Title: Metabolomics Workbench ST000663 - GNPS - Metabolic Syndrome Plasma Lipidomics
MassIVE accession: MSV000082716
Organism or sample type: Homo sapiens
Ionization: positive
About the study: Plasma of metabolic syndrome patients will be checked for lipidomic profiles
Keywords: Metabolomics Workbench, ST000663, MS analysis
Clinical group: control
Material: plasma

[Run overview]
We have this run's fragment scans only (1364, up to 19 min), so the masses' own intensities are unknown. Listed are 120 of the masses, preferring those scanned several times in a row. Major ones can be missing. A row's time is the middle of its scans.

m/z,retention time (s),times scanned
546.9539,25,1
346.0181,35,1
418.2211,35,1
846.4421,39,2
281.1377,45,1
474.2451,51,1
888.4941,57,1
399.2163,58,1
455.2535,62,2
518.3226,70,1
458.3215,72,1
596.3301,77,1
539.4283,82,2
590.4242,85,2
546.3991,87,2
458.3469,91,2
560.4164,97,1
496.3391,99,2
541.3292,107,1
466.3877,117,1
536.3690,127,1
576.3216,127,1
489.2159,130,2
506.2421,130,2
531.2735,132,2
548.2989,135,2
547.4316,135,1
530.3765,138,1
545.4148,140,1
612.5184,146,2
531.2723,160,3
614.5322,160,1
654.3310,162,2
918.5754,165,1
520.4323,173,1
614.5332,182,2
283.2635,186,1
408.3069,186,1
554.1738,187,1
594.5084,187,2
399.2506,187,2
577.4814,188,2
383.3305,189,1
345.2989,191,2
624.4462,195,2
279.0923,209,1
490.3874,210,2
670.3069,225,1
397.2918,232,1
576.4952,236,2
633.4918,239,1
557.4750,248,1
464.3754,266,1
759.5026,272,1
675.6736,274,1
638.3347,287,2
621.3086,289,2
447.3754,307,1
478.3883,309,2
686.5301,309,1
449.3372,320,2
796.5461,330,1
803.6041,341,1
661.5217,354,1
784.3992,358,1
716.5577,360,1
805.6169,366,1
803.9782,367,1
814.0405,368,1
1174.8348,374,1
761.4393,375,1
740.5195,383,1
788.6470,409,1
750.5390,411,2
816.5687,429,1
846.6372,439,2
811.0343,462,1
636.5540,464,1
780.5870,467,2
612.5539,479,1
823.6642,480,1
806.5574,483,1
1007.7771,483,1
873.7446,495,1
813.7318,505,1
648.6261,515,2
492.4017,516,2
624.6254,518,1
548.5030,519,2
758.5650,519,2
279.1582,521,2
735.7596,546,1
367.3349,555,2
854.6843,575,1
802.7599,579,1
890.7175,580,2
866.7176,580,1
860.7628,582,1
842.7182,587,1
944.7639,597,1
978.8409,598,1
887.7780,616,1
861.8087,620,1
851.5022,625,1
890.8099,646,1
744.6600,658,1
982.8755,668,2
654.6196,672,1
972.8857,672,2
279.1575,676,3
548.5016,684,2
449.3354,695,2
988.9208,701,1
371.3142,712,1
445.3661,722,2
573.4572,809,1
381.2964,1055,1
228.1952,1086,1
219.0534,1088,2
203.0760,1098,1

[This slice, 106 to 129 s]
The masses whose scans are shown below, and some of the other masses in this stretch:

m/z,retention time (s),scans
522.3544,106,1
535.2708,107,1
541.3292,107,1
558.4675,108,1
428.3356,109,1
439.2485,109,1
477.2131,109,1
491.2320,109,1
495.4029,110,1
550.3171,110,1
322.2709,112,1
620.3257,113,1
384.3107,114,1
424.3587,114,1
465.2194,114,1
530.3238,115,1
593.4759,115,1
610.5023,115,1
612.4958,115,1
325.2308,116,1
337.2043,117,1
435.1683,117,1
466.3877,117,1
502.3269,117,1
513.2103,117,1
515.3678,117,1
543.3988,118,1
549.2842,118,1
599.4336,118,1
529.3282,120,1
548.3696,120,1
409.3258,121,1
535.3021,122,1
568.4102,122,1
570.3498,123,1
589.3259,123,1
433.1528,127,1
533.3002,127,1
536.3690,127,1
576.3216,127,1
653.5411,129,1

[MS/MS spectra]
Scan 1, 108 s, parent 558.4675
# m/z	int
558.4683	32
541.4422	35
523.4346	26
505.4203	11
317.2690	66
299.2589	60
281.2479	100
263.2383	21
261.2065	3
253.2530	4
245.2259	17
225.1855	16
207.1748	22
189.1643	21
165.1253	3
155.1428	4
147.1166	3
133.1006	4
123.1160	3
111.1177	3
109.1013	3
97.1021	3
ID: Ion formula probably C32H64NO6+.
Peak formulas, by exact mass:
- 133.1006: C10H13+
- 155.1428: C10H19O+
- 189.1643: C14H21+
- 207.1748: C14H23O+
- 225.1855: C14H25O2+
- 245.2259: C18H29+
- 253.2530: C17H33O+
- 263.2383: C18H31O+
- 281.2479: C18H33O2+
- 299.2589: C18H35O3+
- 317.2690: C18H37O4+
- 523.4346: C32H59O5+ (H2O + NH3 lost)
- 558.4683: C32H64NO6+ precursor

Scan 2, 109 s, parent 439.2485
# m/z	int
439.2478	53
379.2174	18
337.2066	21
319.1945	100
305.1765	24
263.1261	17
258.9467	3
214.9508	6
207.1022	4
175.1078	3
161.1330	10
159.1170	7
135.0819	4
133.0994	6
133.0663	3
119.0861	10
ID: Fragments with one fitting formula: 161.1330 C12H17+, 159.1170 C12H15+, 119.0861 C9H11+. No confident formula. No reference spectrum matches.

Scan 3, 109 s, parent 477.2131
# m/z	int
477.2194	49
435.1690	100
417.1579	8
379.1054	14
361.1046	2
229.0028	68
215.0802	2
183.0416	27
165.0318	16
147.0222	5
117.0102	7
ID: Ion formula probably C22H39O7P2+.
Peak formulas, by exact mass:
- 165.0318: C5H10O4P+
- 229.0028: C5H11O6P2+
- 379.1054: C15H25O7P2+ (C7H14 lost)
- 417.1579: C19H31O6P2+ (C3H8O lost)
- 435.1690: C19H33O7P2+ (C3H6 lost)
- 477.2194: C22H39O7P2+ precursor

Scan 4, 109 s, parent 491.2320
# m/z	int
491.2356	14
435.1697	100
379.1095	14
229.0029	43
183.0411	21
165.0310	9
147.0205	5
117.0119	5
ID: Ion formula probably C23H41O7P2+. Likely class: Benzene and substituted derivatives.
Peak formulas, by exact mass:
- 147.0205: C5H8O3P+
- 165.0310: C5H10O4P+
- 229.0029: C5H11O6P2+
- 379.1095: C15H25O7P2+
- 435.1697: C19H33O7P2+ (C4H8 lost)
- 491.2356: C23H41O7P2+ precursor

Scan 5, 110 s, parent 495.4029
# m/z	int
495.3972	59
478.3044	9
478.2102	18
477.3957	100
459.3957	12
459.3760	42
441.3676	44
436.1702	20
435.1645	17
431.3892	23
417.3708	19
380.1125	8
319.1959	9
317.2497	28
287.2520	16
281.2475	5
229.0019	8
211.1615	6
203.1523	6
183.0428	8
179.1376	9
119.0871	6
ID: Mass differences fit H2O to 477.3957, CH2O2 + H2O to 431.3892. No confident formula. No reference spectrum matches.

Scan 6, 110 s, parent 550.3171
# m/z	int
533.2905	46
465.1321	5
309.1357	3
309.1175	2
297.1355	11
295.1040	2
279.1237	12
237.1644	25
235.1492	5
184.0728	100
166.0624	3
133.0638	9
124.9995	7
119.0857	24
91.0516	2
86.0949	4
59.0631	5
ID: Fragments with one fitting formula: 119.0857 C9H11+. Tentative formulas, best first: C24H49NNaO11+ 0.22. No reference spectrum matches.

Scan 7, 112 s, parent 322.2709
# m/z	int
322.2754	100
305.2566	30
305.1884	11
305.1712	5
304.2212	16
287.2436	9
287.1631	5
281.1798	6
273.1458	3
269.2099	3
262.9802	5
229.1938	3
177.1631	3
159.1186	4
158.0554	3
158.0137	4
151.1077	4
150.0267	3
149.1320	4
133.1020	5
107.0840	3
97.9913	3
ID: Ion formula probably C20H36NO2+.

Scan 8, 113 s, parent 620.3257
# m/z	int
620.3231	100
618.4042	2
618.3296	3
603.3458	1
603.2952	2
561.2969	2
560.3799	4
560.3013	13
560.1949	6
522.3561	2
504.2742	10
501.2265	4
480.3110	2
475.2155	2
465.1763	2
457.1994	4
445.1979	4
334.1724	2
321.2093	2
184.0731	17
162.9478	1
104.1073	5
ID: Mass differences fit H3PO4 to 522.3561. Fragments with one fitting formula: 104.1073 C5H14NO+. No confident formula. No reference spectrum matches.

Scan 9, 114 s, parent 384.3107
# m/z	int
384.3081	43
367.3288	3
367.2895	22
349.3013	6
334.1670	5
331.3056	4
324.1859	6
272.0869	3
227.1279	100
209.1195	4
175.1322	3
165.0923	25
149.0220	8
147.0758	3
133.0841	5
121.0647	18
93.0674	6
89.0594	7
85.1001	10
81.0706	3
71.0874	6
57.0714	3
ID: Fragments with one fitting formula: 89.0594 C4H9O2+, 85.1001 C6H13+. Tentative formulas, best first: C22H42NO4+ 0.42. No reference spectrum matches.

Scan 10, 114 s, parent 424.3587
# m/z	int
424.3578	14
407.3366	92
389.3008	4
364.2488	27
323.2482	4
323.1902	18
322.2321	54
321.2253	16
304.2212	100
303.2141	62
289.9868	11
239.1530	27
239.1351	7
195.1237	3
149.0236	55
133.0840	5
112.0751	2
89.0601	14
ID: The ion is C22H50NO6+.

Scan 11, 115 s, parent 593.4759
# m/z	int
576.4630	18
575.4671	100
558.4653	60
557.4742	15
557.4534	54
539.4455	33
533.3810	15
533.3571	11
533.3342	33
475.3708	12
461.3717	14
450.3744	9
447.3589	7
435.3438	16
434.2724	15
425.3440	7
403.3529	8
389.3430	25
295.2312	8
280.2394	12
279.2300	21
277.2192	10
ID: The ion is C36H65O6+.
Peak formulas, by exact mass:
- 389.3430: C26H45O2+
- 539.4455: C36H59O3+ (3 H2O lost)
- 557.4534: C36H61O4+ (2 H2O lost)
- 558.4653: C36H62O4+•
- 575.4671: C36H63O5+ (H2O lost)

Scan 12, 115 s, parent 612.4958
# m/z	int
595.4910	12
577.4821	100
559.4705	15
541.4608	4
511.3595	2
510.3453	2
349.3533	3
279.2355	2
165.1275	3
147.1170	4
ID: Ion formula probably C36H68NO6+. The selected precursor is its M+2 isotope peak.

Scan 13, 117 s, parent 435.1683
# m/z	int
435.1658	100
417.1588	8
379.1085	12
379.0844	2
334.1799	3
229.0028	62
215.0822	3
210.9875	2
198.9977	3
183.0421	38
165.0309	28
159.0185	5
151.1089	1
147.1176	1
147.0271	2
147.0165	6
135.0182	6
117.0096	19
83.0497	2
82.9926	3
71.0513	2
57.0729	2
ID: Mass differences fit H2O to 417.1588, C4H8 to 379.1085. No confident formula. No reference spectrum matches.

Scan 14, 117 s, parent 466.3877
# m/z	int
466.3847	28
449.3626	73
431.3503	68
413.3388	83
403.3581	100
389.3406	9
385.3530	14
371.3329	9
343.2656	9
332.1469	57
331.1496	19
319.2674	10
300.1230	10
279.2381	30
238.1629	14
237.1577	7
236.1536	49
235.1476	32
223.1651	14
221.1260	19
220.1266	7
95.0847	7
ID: Ion formula probably C28H52NO4+.
Peak formulas, by exact mass:
- 95.0847: C7H11+
- 235.1476: C18H19+
- 371.3329: C26H43O+
- 389.3406: C26H45O2+ (C2H7NO2 lost)
- 403.3581: C27H47O2+ (CH5NO2 lost)
- 413.3388: C28H45O2+ (2 H2O + NH3 lost)
- 431.3503: C28H47O3+ (H2O + NH3 lost)
- 449.3626: C28H49O4+ (NH3 lost)
- 466.3847: C28H52NO4+ precursor
Possible structures for C28H48O4 [M+NH4]+ (probability):
- CC(C)CCCC(C)C1CCC2C(CC(=O)O)C(C3(C)CCC(O)CC3=O)CCC2(C)C1, p=0.21
- CC=CCC1C(CC)C=CC(CCCCCCCC(=O)O)C1CCCCCCCC(=O)O, p=0.03
- not listed, p=0.76

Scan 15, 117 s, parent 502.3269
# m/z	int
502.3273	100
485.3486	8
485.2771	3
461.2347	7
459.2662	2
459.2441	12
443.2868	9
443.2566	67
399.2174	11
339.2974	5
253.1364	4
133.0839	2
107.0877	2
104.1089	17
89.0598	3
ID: Tentatively the lipid LPC O-16:1 (C24H50NO6P, [M+Na]+). A better scan would help confirm this.
Peak formulas, by exact mass:
- 443.2566: C21H41NaO6P+ (C3H9N lost)
- 502.3273: C24H50NNaO6P+ precursor

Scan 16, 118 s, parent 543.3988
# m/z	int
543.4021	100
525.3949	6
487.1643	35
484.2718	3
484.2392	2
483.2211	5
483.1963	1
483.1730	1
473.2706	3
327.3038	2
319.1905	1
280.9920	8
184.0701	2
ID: Ion formula probably C32H56NaO5+. Another ion of the same compound would help confirm this.

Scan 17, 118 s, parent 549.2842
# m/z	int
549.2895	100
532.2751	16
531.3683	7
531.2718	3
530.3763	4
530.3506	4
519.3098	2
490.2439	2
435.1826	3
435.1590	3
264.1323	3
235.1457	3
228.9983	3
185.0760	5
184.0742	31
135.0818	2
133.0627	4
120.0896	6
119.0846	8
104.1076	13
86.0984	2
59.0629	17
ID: Fragments with one fitting formula: 135.0818 C9H11O+, 104.1076 C5H14NO+. No confident formula. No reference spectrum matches.

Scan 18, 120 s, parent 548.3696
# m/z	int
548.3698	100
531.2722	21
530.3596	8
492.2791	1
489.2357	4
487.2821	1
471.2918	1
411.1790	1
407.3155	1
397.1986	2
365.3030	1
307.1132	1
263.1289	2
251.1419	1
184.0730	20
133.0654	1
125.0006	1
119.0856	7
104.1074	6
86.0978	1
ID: [M+H]+ of LPC 20:2, C28H54NO7P (rule-based lipid annotation).
Peak formulas, by exact mass:
- 86.0978: C5H12N+
- 104.1074: C5H14NO+
- 119.0856: C9H11+
- 125.0006: C2H6O4P+
- 133.0654: C9H9O+
- 184.0730: C5H15NO4P+
- 263.1289: C15H19O4+
- 530.3596: C28H53NO6P+ (H2O lost)
- 548.3698: C28H55NO7P+ precursor

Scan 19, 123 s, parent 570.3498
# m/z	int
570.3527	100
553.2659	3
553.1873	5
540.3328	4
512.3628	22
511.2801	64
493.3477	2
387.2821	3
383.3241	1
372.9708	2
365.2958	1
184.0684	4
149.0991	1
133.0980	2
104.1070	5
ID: Appears at about the same time as scan 18, and together they fit one molecule, C28H54NO7P, as [M+H]+ there and [M+Na]+ here. Tentatively the lipid LPC 20:2 (C28H54NO7P, [M+Na]+).
Peak formulas, by exact mass:
- 104.1070: C5H14NO+
- 511.2801: C25H45NaO7P+ (C3H9N lost)
- 570.3527: C28H54NNaO7P+ precursor

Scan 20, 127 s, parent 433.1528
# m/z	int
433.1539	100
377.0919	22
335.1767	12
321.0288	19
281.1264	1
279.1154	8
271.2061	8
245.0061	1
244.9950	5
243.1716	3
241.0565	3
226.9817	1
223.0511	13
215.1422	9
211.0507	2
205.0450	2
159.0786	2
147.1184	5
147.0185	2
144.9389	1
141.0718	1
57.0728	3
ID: Mass differences fit C4H8 to 377.0919, H3PO4 to 335.1767. No confident formula. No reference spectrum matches.

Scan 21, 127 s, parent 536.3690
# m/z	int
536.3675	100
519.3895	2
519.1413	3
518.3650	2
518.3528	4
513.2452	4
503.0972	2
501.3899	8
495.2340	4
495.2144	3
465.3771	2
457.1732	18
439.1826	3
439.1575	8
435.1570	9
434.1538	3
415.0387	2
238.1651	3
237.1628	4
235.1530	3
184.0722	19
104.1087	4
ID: Tentatively the lipid LPC 19:1 (C27H54NO7P, [M+H]+).

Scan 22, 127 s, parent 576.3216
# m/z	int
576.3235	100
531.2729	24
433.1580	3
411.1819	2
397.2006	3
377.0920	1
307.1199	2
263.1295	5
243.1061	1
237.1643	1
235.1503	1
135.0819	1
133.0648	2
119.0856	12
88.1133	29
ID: Fragments with one fitting formula: 119.0856 C9H11+, 88.1133 C5H14N+. No confident formula. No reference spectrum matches.

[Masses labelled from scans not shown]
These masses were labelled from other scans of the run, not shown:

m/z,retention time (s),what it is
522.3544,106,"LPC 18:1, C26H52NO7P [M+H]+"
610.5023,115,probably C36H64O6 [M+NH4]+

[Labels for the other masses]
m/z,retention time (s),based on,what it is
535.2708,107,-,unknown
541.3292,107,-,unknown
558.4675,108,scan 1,tentatively C32H64NO6+
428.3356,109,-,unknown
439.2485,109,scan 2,unknown
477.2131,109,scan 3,tentatively C22H39O7P2+
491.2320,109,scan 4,tentatively C23H41O7P2+
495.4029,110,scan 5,unknown
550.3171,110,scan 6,unknown
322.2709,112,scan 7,tentatively C20H36NO2+
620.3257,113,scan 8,unknown
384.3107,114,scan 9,unknown
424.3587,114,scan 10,probably C22H50NO6+
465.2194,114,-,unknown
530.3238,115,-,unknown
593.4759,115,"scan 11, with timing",probably [M+H]+ of the molecule that gives 610.5023 (C36H64O6)
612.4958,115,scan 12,perhaps an isotope peak of C36H68NO6+
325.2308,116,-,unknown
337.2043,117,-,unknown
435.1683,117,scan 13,unknown
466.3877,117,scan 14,tentatively C28H52NO4+
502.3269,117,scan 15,"tentatively LPC O-16:1, C24H50NO6P [M+Na]+"
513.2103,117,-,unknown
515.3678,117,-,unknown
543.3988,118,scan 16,tentatively C32H56NaO5+
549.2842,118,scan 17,unknown
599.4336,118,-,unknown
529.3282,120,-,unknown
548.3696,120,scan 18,"LPC 20:2, C28H54NO7P [M+H]+"
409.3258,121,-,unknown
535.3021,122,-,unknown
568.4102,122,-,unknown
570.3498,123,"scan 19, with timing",probably [M+Na]+ of the molecule that gives 548.3696 (LPC 20:2)
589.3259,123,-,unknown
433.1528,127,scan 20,unknown
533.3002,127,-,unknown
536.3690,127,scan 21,"tentatively LPC 19:1, C27H54NO7P [M+H]+"
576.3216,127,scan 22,unknown
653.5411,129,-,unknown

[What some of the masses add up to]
- At 115 s, 2 masses probably come from one molecule, C36H64O6: 610.5023 [M+NH4]+ and 593.4759 [M+H]+.
- At 120 s, 2 masses probably come from one molecule, LPC 20:2 (C28H54NO7P): 548.3696 [M+H]+ and 570.3498 [M+Na]+.